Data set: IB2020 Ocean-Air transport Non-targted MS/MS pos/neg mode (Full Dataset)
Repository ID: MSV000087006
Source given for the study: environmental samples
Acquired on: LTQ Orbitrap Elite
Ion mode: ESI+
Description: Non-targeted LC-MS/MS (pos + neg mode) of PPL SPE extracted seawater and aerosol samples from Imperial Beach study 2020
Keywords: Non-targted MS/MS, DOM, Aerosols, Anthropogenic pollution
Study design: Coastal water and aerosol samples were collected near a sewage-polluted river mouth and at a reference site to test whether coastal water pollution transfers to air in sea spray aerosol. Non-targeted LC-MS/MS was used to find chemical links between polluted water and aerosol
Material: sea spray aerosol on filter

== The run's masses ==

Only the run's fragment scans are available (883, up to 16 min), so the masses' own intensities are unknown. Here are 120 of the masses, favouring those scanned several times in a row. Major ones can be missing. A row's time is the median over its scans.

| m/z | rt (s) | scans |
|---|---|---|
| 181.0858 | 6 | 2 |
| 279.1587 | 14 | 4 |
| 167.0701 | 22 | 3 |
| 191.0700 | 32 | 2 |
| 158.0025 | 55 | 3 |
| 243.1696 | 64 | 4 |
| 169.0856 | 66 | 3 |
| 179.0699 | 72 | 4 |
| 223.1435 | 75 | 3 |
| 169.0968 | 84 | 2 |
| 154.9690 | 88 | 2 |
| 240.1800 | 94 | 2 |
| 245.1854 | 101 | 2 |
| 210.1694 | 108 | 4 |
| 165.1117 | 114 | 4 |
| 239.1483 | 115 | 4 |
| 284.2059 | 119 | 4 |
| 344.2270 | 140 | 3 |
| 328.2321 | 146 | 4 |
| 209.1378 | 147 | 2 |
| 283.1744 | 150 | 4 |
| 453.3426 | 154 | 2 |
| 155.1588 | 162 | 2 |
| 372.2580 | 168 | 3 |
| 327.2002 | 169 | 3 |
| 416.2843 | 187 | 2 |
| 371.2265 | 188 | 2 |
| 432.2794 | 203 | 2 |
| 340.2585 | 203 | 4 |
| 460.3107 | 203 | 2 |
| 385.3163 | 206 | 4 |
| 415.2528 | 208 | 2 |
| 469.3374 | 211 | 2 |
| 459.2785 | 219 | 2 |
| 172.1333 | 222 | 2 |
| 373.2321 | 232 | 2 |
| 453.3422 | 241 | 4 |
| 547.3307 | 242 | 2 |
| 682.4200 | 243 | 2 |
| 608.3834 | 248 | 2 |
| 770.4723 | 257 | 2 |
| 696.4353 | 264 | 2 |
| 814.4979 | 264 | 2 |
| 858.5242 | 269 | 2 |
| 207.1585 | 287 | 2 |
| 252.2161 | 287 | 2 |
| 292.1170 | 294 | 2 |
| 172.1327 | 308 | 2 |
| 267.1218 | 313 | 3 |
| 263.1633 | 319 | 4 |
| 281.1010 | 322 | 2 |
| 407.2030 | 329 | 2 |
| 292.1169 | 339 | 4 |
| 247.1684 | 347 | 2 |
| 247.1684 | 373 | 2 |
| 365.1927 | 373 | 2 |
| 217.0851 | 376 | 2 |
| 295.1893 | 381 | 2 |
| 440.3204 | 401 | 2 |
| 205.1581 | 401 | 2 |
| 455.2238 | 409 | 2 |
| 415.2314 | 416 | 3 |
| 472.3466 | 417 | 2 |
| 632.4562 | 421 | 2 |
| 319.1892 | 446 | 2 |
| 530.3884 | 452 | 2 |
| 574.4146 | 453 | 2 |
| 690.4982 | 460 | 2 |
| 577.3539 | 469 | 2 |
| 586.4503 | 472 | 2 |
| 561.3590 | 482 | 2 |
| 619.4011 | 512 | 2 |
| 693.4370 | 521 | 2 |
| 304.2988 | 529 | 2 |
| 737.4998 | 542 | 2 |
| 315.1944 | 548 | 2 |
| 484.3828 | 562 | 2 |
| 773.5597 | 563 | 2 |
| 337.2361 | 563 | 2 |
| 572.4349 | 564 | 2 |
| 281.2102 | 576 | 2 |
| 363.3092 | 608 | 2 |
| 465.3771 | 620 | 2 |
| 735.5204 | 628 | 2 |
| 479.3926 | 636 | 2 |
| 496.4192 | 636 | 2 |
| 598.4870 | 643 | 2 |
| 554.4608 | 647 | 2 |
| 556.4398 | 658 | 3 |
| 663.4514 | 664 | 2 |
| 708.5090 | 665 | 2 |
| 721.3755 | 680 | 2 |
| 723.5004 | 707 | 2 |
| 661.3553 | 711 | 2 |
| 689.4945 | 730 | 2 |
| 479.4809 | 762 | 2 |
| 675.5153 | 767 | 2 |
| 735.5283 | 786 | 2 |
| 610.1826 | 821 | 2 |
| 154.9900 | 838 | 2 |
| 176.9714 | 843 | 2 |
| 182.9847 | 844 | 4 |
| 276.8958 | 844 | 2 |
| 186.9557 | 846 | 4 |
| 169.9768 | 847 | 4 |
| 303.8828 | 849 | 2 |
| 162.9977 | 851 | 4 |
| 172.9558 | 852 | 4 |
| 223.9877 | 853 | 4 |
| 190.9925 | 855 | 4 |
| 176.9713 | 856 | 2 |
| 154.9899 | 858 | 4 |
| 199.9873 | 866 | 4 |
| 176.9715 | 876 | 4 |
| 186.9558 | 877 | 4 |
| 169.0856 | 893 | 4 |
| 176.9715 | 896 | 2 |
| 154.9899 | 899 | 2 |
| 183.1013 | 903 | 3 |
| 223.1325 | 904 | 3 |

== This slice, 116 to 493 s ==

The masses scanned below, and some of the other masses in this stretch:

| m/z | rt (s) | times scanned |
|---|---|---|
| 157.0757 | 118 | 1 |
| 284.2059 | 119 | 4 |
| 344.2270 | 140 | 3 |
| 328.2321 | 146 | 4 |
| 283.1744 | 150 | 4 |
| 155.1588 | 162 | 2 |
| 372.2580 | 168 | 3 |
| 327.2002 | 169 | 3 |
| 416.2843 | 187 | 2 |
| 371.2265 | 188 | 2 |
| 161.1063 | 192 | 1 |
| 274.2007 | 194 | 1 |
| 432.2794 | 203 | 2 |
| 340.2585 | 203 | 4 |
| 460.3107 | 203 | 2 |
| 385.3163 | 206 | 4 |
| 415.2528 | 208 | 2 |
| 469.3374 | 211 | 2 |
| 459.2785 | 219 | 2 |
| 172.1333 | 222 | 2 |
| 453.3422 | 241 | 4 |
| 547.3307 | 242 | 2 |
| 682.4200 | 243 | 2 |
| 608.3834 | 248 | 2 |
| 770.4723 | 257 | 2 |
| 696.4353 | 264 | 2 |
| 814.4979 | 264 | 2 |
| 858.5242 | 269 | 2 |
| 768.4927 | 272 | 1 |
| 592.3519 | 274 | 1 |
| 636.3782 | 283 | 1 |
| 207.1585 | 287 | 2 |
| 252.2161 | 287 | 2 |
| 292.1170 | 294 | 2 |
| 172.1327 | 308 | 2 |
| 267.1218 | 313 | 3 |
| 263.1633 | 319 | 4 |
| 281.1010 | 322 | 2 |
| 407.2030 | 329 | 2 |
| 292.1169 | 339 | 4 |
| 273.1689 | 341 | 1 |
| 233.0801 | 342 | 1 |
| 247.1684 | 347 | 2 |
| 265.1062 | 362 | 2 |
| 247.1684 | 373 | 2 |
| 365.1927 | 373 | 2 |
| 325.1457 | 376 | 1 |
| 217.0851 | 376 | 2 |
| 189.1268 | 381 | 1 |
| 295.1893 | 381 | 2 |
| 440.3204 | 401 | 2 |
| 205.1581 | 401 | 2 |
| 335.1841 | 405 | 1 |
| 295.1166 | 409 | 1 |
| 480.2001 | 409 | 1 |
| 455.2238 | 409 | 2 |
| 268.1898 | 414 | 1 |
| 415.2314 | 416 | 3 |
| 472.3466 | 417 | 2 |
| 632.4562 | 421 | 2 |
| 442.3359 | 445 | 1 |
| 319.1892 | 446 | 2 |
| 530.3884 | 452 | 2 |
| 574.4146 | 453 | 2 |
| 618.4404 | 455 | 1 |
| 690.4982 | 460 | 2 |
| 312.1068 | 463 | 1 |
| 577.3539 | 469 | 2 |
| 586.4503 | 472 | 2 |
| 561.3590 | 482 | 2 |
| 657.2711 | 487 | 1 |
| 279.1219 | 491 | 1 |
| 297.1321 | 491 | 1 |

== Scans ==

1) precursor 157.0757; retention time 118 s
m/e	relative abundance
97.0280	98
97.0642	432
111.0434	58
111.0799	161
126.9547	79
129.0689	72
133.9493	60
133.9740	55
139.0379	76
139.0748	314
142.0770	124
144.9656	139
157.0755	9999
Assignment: Fragments with one fitting formula: 129.0689 C10H9+.

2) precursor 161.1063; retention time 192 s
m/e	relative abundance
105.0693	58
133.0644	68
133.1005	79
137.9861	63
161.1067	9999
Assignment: The ion is C10H13N2+. This scan alone may not settle the call.

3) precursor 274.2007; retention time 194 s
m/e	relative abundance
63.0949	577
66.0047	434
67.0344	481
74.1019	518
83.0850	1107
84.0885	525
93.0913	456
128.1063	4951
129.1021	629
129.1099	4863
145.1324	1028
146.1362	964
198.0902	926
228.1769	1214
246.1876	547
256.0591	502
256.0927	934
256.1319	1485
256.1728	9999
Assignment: Fragments with one fitting formula: 128.1063 C7H14NO+, 83.0850 C6H11+.

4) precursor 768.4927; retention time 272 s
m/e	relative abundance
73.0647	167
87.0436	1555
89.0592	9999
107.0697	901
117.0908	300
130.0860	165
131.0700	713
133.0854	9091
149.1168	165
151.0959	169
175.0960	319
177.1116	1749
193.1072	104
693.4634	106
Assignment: C34H74NO17+; most likely C34H70O17 as [M+NH4]+. No structure assigned. Estimated probability 0.90. Likely class: Organooxygen compounds.
Chance of each structure for C34H70O17 [M+NH4]+:
  CCC(CO)(COCCOCCOCCOCCOCCOCCOCCO)COCCOCCOCCOCCOCCOCCOCCO (in silico) 0.07
  CCC(COCCOCCOCCOCCO)(COCCOCCOCCOCCOCCO)COCCOCCOCCOCCOCCO (in silico) 0.04
  other 0.89
Peaks:
  177.1116 C8H17O4+
  133.0854 C6H13O3+
  131.0700 C6H11O3+
  107.0697 C4H11O3+
  89.0592 C4H9O2+
  87.0436 C4H7O2+

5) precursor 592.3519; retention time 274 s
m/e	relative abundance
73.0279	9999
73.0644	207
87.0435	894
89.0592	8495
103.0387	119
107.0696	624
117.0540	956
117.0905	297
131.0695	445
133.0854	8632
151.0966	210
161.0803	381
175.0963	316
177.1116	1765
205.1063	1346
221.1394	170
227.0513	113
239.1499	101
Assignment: C25H54NO14+; most likely C25H50O14 as [M+NH4]+. No structure assigned. Estimated probability 0.98. Likely class: Carboxylic acids and derivatives.
Chance of each structure for C25H50O14 [M+NH4]+:
  O=COCCOCCOCCOCCOCCOCCOCCOCCOCCOCCOCCOCCO (in silico) 0.19
  COC(=O)COCCOCCOCCOCCOCCOCCOCCOCCOCCOCCOCCO 0.05
  O=C(O)CCOCCOCCOCCOCCOCCOCCOCCOCCOCCOCCOCCO 0.04
  other 0.72
Peaks:
  205.1063 C9H17O5+
  177.1116 C8H17O4+
  133.0854 C6H13O3+
  131.0695 C6H11O3+
  117.0540 C5H9O3+
  107.0696 C4H11O3+
  89.0592 C4H9O2+
  87.0435 C4H7O2+
  73.0279 C3H5O2+

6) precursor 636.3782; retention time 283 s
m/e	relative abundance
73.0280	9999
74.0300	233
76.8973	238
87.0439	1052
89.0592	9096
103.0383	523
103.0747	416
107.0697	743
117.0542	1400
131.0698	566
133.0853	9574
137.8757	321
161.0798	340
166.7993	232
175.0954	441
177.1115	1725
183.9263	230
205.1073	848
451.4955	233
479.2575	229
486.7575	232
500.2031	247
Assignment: C27H58NO15+; most likely C27H54O15 as [M+NH4]+. No structure assigned. Estimated probability 0.97. Likely class: Carboxylic acids and derivatives.
Chance of each structure for C27H54O15 [M+NH4]+:
  O=C(O)CCOCCOCCOCCOCCOCCOCCOCCOCCOCCOCCOCCOCCO 0.16
  O=COCCOCCOCCOCCOCCOCCOCCOCCOCCOCCOCCOCCOCCO (in silico) 0.11
  COC(=O)COCCOCCOCCOCCOCCOCCOCCOCCOCCOCCOCCOCCO 0.07
  other 0.66
Peaks:
  177.1115 C8H17O4+
  175.0954 C8H15O4+
  133.0853 C6H13O3+
  131.0698 C6H11O3+
  117.0542 C5H9O3+
  107.0697 C4H11O3+
  103.0747 C5H11O2+
  103.0383 C4H7O3+
  89.0592 C4H9O2+
  87.0439 C4H7O2+
  73.0280 C3H5O2+

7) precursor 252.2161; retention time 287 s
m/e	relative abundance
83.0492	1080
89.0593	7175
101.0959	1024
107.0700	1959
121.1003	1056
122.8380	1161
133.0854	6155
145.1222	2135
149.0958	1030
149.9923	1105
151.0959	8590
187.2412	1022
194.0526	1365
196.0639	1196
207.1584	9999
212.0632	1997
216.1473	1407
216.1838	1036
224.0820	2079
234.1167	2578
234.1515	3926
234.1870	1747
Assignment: C12H30NO4+; most likely C12H26O4 as [M+NH4]+. No structure assigned. Estimated probability 0.90. Likely class: Organooxygen compounds.
Peaks:
  207.1584 C10H23O4+ loss of C2H7N
  151.0959 C6H15O4+
  133.0854 C6H13O3+
  121.1003 C9H13+
  107.0700 C4H11O3+
  101.0959 C6H13O+
  89.0593 C4H9O2+
  83.0492 C5H7O+

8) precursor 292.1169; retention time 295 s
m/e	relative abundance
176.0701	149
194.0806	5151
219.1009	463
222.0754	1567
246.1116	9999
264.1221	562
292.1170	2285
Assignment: The ion is C15H18NO5+. Estimated probability 1.00.
Peaks:
  292.1170 precursor
  264.1221 C14H18NO4+ loss of CO
  246.1116 C14H16NO3+ loss of CH2O2
  222.0754 C11H12NO4+ loss of C4H6O
  219.1009 C13H15O3+ loss of C2H3NO2
  194.0806 C10H12NO3+ loss of C5H6O2

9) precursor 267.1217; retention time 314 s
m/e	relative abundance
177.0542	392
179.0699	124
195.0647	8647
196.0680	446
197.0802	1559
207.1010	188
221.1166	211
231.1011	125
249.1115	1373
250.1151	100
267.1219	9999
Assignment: C14H19O5+; most likely C14H18O5 as [M+H]+. No structure assigned. Estimated probability 0.89.
Peaks:
  267.1219 precursor
  249.1115 C14H17O4+ loss of H2O
  197.0802 C10H13O4+ loss of C4H6O
  195.0647 C10H11O4+ loss of C4H8O
  177.0542 C10H9O3+ loss of C4H10O2

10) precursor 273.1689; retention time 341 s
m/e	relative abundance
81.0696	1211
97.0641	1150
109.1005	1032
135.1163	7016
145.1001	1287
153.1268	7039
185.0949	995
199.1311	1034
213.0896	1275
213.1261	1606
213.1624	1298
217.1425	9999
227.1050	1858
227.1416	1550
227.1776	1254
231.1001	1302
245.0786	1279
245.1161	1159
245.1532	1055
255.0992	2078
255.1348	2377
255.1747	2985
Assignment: Fragments with one fitting formula: 153.1268 C10H17O+, 135.1163 C10H15+, 109.1005 C8H13+, 97.0641 C6H9O+, 81.0696 C6H9+. Ranked ion formulas (unconfirmed): C14H25O5+, score 0.18.

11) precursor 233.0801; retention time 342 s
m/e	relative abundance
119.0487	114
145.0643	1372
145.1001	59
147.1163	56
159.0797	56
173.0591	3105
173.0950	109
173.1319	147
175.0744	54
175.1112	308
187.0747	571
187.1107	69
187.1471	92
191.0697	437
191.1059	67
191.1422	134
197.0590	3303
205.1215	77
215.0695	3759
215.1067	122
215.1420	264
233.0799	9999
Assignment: The ion is C13H13O4+. Estimated probability 1.00.
Peaks:
  233.0799 precursor
  215.0695 C13H11O3+ loss of H2O
  197.0590 C13H9O2+ loss of 2 H2O
  191.0697 C11H11O3+ loss of C2H2O
  187.0747 C12H11O2+ loss of CH2O2
  173.0591 C11H9O2+ loss of C2H4O2
  145.0643 C10H9O+ loss of C3H4O3

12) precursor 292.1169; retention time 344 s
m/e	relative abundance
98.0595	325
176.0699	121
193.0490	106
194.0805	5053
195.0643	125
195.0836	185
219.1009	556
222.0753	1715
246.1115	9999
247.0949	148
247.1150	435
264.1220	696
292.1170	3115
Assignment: The ion is C15H18NO5+. Estimated probability 1.00.
Peaks:
  292.1170 precursor
  264.1220 C14H18NO4+ loss of CO
  246.1115 C14H16NO3+ loss of CH2O2
  222.0753 C11H12NO4+ loss of C4H6O
  219.1009 C13H15O3+ loss of C2H3NO2
  194.0805 C10H12NO3+ loss of C5H6O2

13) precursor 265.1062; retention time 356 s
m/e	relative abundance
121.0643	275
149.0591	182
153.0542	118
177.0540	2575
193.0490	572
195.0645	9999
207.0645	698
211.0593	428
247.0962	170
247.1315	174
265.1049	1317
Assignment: The ion is C14H17O5+. Estimated probability 0.99.
Peaks:
  265.1049 precursor
  211.0593 C10H11O5+ loss of C4H6
  207.0645 C11H11O4+ loss of C3H6O
  195.0645 C10H11O4+ loss of C4H6O
  193.0490 C10H9O4+ loss of C4H8O
  177.0540 C10H9O3+ loss of C4H8O2

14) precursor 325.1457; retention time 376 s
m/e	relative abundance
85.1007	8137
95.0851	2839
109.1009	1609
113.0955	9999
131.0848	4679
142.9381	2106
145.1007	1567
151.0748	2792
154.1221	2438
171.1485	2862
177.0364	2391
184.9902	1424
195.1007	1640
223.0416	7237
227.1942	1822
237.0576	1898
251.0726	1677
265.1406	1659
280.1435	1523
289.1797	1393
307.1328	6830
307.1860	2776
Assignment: Fragments with one fitting formula: 171.1485 C9H19N2O+, 151.0748 C9H11O2+, 145.1007 C11H13+, 131.0848 C10H11+, 113.0955 C7H13O+, 109.1009 C8H13+, 95.0851 C7H11+, 85.1007 C6H13+.

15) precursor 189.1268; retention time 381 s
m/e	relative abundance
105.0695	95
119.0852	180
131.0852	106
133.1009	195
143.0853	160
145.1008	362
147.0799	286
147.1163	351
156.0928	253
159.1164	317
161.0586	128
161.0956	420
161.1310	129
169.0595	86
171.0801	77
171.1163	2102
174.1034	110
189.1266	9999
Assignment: The ion is C13H17O+. Estimated probability 1.00.
Peaks:
  189.1266 precursor
  171.1163 C13H15+ loss of H2O
  161.1310 C12H17+ loss of CO
  161.0956 C11H13O+ loss of C2H4
  159.1164 C12H15+ loss of CH2O
  156.0928 C12H12+•
  147.1163 C11H15+ loss of C2H2O
  147.0799 C10H11O+ loss of C3H6
  145.1008 C11H13+ loss of C2H4O
  143.0853 C11H11+ loss of C2H6O
  133.1009 C10H13+ loss of C3H4O
  131.0852 C10H11+ loss of C3H6O
  119.0852 C9H11+ loss of C4H6O
  105.0695 C8H9+ loss of C5H8O

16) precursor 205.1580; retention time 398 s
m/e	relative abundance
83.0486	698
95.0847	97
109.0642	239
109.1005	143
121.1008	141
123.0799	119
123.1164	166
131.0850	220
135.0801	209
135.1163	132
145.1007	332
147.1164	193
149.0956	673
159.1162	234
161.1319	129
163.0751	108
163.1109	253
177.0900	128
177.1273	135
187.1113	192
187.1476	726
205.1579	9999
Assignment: The ion is C14H21O+. Estimated probability 1.00.
Peaks:
  205.1579 precursor
  187.1476 C14H19+ loss of H2O
  177.1273 C12H17O+ loss of C2H4
  163.1109 C11H15O+ loss of C3H6
  161.1319 C12H17+ loss of C2H4O
  159.1162 C12H15+ loss of C2H6O
  149.0956 C10H13O+ loss of C4H8
  147.1164 C11H15+ loss of C3H6O
  145.1007 C11H13+ loss of C3H8O
  135.1163 C10H15+ loss of C4H6O
  135.0801 C9H11O+ loss of C5H10
  131.0850 C10H11+ loss of C4H10O
  123.1164 C9H15+ loss of C5H6O
  123.0799 C8H11O+ loss of C6H10
  121.1008 C9H13+ loss of C5H8O
  109.1005 C8H13+ loss of C6H8O
  109.0642 C7H9O+ loss of C7H12
  95.0847 C7H11+
  83.0486 C5H7O+

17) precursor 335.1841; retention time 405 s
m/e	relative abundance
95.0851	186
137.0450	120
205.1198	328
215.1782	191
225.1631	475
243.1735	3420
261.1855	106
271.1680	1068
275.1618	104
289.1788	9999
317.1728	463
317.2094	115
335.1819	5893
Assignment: C19H27O5+; most likely C19H26O5 as [M+H]+. No structure assigned. Estimated probability 0.86.
Peaks:
  335.1819 precursor
  317.1728 C19H25O4+ loss of H2O
  289.1788 C18H25O3+ loss of CH2O2
  271.1680 C18H23O2+ loss of CH2O2 + H2O
  243.1735 C17H23O+ loss of C2H4O4
  225.1631 C17H21+

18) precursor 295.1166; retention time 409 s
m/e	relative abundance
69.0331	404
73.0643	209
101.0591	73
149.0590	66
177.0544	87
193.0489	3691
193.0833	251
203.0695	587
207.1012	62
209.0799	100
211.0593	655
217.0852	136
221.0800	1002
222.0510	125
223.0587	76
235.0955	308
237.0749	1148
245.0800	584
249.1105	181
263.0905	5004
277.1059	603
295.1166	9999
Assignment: C15H19O6+; most likely C15H18O6 as [M+H]+. No structure assigned. Estimated probability 0.86.
Chance of each structure for C15H18O6 [M+H]+:
  Erinaceolactone G, COC(=O)CC(C)Cc1c(OC)cc2c(c1O)COC2=O 0.18
  COc1cc(O)c2c(c1)C1OC(C)(OC)CC1(O)CC2=O 0.03
  other 0.79
Peaks:
  295.1166 precursor
  277.1059 C15H17O5+ loss of H2O
  263.0905 C14H15O5+ loss of CH4O
  245.0800 C14H13O4+
  237.0749 C12H13O5+ loss of C3H6O
  235.0955 C13H15O4+ loss of C2H4O2
  221.0800 C12H13O4+ loss of C3H6O2
  211.0593 C10H11O5+ loss of C5H8O
  203.0695 C12H11O3+ loss of C3H8O3
  193.0489 C10H9O4+
  73.0643 C4H9O+
  69.0331 C4H5O+

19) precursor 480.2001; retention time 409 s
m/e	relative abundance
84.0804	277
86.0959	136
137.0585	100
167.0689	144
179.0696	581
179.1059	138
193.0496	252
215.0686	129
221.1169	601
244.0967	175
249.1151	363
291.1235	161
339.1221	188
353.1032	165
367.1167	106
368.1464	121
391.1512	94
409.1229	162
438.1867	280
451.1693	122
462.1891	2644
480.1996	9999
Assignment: C27H30NO7+; most likely C27H29NO7 as [M+H]+. No structure assigned. Estimated probability 0.72.
Peaks:
  480.1996 precursor
  462.1891 C27H28NO6+ loss of H2O
  367.1167 C21H19O6+
  339.1221 C20H19O5+
  244.0967 C14H14NO3+
  221.1169 C13H17O3+
  215.0686 C13H11O3+
  193.0496 C10H9O4+
  179.1059 C11H15O2+
  179.0696 C10H11O3+
  167.0689 C9H11O3+
  86.0959 C5H12N+
  84.0804 C5H10N+

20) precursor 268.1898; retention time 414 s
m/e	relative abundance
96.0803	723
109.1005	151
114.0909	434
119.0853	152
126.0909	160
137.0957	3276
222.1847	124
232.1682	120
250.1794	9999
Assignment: C15H26NO3+; most likely C15H25NO3 as [M+H]+. No structure assigned. Estimated probability 0.96.
Chance of each structure for C15H25NO3 [M+H]+:
  2-[1-[(2-oxoazepan-1-yl)methyl]cyclohexyl]acetic acid, O=C(O)CC1(CN2CCCCCC2=O)CCCCC1 0.45
  other 0.55
Peaks:
  250.1794 C15H24NO2+ loss of H2O
  137.0957 C9H13O+
  114.0909 C6H12NO+
  96.0803 C6H10N+

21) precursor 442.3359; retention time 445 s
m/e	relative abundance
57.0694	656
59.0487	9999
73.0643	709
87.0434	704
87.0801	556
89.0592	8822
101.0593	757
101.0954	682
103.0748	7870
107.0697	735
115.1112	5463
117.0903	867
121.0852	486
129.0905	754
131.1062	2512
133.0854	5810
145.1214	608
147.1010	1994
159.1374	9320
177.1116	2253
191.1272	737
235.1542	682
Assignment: C21H48NO8+; most likely C21H44O8 as [M+NH4]+. No structure assigned. Estimated probability 0.95. Likely class: Organooxygen compounds.
Peaks:
  191.1272 C9H19O4+
  177.1116 C8H17O4+
  159.1374 C9H19O2+
  147.1010 C7H15O3+
  145.1214 C8H17O2+
  133.0854 C6H13O3+
  131.1062 C7H15O2+
  129.0905 C7H13O2+
  121.0852 C5H13O3+
  117.0903 C6H13O2+
  115.1112 C7H15O+
  107.0697 C4H11O3+
  103.0748 C5H11O2+
  101.0954 C6H13O+
  101.0593 C5H9O2+
  89.0592 C4H9O2+
  87.0801 C5H11O+
  87.0434 C4H7O2+
  73.0643 C4H9O+
  59.0487 C3H7O+
  57.0694 C4H9+

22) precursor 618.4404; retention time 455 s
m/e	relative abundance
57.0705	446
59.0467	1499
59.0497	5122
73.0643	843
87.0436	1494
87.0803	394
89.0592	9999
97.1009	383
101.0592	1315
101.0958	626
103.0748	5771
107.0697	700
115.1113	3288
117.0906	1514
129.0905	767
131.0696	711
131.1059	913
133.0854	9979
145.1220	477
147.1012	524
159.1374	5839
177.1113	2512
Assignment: C29H64NO12+; most likely C29H60O12 as [M+NH4]+. No structure assigned. Estimated probability 0.95. Likely class: Organooxygen compounds.
Peaks:
  177.1113 C8H17O4+
  159.1374 C9H19O2+
  147.1012 C7H15O3+
  145.1220 C8H17O2+
  133.0854 C6H13O3+
  131.1059 C7H15O2+
  131.0696 C6H11O3+
  129.0905 C7H13O2+
  117.0906 C6H13O2+
  115.1113 C7H15O+
  107.0697 C4H11O3+
  103.0748 C5H11O2+
  101.0958 C6H13O+
  101.0592 C5H9O2+
  89.0592 C4H9O2+
  87.0436 C4H7O2+
  73.0643 C4H9O+
  59.0497 C3H7O+
  57.0705 C4H9+

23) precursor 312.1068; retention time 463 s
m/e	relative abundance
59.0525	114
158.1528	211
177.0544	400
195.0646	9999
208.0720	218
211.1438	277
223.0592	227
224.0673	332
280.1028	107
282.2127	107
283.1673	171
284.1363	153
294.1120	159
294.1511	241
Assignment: The ion is C14H18NO7+. Estimated probability 0.99.
Peaks:
  195.0646 C10H11O4+

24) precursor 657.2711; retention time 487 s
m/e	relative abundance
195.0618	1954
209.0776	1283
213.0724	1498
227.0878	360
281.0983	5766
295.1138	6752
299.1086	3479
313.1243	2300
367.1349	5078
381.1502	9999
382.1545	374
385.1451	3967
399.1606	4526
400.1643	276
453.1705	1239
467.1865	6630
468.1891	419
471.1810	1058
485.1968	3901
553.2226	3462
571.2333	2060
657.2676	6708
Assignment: C29H46NaO15+; most likely C29H46O15 as [M+Na]+. No structure assigned. Estimated probability 0.96. Likely class: Carboxylic acids and derivatives.
Chance of each structure for C29H46O15 [M+Na]+:
  COC(=O)CC(C)OC(=O)CC(C)OC(=O)CC(C)OC(=O)CC(C)OC(=O)CC(C)OC(=O)CC(C)OC(=O)CC(C)O (in silico) 0.18
  other 0.82
Peaks:
  657.2676 precursor
  571.2333 C25H40NaO13+ loss of C4H6O2
  553.2226 C25H38NaO12+
  485.1968 C21H34NaO11+
  471.1810 C20H32NaO11+
  467.1865 C21H32NaO10+
  453.1705 C20H30NaO10+
  399.1606 C17H28NaO9+
  385.1451 C16H26NaO9+
  381.1502 C17H26NaO8+
  367.1349 C16H24NaO8+
  313.1243 C13H22NaO7+
  299.1086 C12H20NaO7+
  295.1138 C13H20NaO6+
  281.0983 C12H18NaO6+
  213.0724 C8H14NaO5+
  209.0776 C9H14NaO4+
  195.0618 C8H12NaO4+

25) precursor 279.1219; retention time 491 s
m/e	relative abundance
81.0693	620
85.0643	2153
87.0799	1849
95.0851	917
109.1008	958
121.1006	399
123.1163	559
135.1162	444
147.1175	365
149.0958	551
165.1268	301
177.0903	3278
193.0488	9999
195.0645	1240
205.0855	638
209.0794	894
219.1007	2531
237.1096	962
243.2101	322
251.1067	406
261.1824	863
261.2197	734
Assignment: The ion is C15H19O5+. Estimated probability 1.00.
Peaks:
  219.1007 C13H15O3+ loss of C2H4O2
  209.0794 C11H13O4+ loss of C4H6O
  205.0855 C12H13O3+ loss of C3H6O2
  195.0645 C10H11O4+ loss of C5H8O
  193.0488 C10H9O4+ loss of C5H10O
  177.0903 C11H13O2+
  149.0958 C10H13O+
  135.1162 C10H15+
  123.1163 C9H15+
  109.1008 C8H13+
  95.0851 C7H11+
  87.0799 C5H11O+
  85.0643 C5H9O+
  81.0693 C6H9+

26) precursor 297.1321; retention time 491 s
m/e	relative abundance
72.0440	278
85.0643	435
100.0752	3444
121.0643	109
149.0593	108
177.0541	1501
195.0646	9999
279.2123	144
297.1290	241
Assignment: The ion is C15H21O6+. Another ion of the same compound would help confirm this. Estimated probability 0.93.
Peaks:
  297.1290 precursor
  195.0646 C10H11O4+
  177.0541 C10H9O3+
  85.0643 C5H9O+

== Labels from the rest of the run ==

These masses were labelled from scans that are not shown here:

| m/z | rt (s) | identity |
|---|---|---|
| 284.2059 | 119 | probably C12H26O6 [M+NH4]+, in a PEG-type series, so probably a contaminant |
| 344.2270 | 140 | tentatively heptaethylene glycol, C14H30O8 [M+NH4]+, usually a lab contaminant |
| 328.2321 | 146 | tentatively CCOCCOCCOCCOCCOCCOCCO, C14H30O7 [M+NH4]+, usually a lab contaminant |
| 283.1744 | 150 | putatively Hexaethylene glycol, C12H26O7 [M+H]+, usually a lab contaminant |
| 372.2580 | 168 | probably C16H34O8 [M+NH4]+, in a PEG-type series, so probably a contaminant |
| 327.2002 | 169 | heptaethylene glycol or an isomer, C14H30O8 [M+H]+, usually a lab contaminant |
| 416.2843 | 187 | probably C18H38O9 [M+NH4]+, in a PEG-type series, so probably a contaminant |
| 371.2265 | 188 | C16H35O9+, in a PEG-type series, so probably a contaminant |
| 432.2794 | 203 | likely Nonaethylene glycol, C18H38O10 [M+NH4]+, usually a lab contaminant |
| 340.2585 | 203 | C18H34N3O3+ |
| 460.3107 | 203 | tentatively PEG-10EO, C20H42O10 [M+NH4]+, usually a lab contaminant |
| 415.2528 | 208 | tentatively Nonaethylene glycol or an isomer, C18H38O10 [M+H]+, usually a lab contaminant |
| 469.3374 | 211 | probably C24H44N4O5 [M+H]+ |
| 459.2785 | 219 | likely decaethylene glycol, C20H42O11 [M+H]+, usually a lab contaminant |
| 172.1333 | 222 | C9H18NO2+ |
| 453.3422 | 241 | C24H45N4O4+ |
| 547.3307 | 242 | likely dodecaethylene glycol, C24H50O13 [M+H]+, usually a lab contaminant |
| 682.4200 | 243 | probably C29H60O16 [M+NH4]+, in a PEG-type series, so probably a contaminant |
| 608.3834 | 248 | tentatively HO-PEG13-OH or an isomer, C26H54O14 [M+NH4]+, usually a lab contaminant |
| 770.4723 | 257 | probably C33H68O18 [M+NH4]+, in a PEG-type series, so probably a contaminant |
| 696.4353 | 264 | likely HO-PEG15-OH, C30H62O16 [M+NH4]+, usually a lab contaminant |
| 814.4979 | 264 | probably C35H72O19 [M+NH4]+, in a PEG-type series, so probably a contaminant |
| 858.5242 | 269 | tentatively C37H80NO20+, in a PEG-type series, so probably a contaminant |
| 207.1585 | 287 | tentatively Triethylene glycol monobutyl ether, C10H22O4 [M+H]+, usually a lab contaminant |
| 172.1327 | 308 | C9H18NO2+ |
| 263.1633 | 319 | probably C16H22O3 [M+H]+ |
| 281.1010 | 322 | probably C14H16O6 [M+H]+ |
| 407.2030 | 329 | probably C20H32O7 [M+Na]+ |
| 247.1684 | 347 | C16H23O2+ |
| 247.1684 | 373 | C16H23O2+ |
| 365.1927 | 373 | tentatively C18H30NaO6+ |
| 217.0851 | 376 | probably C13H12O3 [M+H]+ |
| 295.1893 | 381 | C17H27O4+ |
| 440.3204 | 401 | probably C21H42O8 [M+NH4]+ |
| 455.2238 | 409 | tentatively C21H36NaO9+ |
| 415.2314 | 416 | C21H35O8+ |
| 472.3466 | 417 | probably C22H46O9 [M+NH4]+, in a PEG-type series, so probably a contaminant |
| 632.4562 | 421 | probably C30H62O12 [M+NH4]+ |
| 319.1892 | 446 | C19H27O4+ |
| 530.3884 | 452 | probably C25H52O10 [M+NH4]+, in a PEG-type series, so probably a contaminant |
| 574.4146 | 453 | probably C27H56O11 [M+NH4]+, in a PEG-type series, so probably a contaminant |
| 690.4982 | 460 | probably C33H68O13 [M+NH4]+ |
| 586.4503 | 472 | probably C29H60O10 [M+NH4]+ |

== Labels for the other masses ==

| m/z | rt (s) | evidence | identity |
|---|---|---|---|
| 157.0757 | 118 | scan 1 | unknown |
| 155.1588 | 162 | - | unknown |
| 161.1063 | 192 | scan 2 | probably C10H13N2+ |
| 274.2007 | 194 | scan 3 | unknown |
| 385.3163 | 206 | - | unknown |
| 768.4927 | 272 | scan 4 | probably C34H70O17 [M+NH4]+ |
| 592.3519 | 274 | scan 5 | probably C25H50O14 [M+NH4]+ |
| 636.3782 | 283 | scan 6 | probably C27H54O15 [M+NH4]+ |
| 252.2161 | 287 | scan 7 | probably C12H26O4 [M+NH4]+ |
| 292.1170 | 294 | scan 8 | C15H18NO5+ |
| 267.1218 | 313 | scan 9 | probably C14H18O5 [M+H]+ |
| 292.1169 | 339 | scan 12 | C15H18NO5+ |
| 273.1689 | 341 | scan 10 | unknown |
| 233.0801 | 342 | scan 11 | C13H13O4+ |
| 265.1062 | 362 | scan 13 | C14H17O5+ |
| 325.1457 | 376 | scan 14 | unknown |
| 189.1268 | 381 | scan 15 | C13H17O+ |
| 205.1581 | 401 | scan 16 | C14H21O+ |
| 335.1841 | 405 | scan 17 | probably C19H26O5 [M+H]+ |
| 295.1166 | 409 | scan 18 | probably C15H18O6 [M+H]+ |
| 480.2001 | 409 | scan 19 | probably C27H29NO7 [M+H]+ |
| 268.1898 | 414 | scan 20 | probably C15H25NO3 [M+H]+ |
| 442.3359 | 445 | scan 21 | probably C21H44O8 [M+NH4]+, in a PEG-type series, so probably a contaminant |
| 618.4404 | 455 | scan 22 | probably C29H60O12 [M+NH4]+, in a PEG-type series, so probably a contaminant |
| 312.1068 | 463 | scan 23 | C14H18NO7+ |
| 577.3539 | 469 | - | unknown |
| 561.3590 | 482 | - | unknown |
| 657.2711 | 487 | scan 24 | probably C29H46O15 [M+Na]+ |
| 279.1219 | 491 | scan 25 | C15H19O5+ |
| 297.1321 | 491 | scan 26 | probably C15H21O6+ |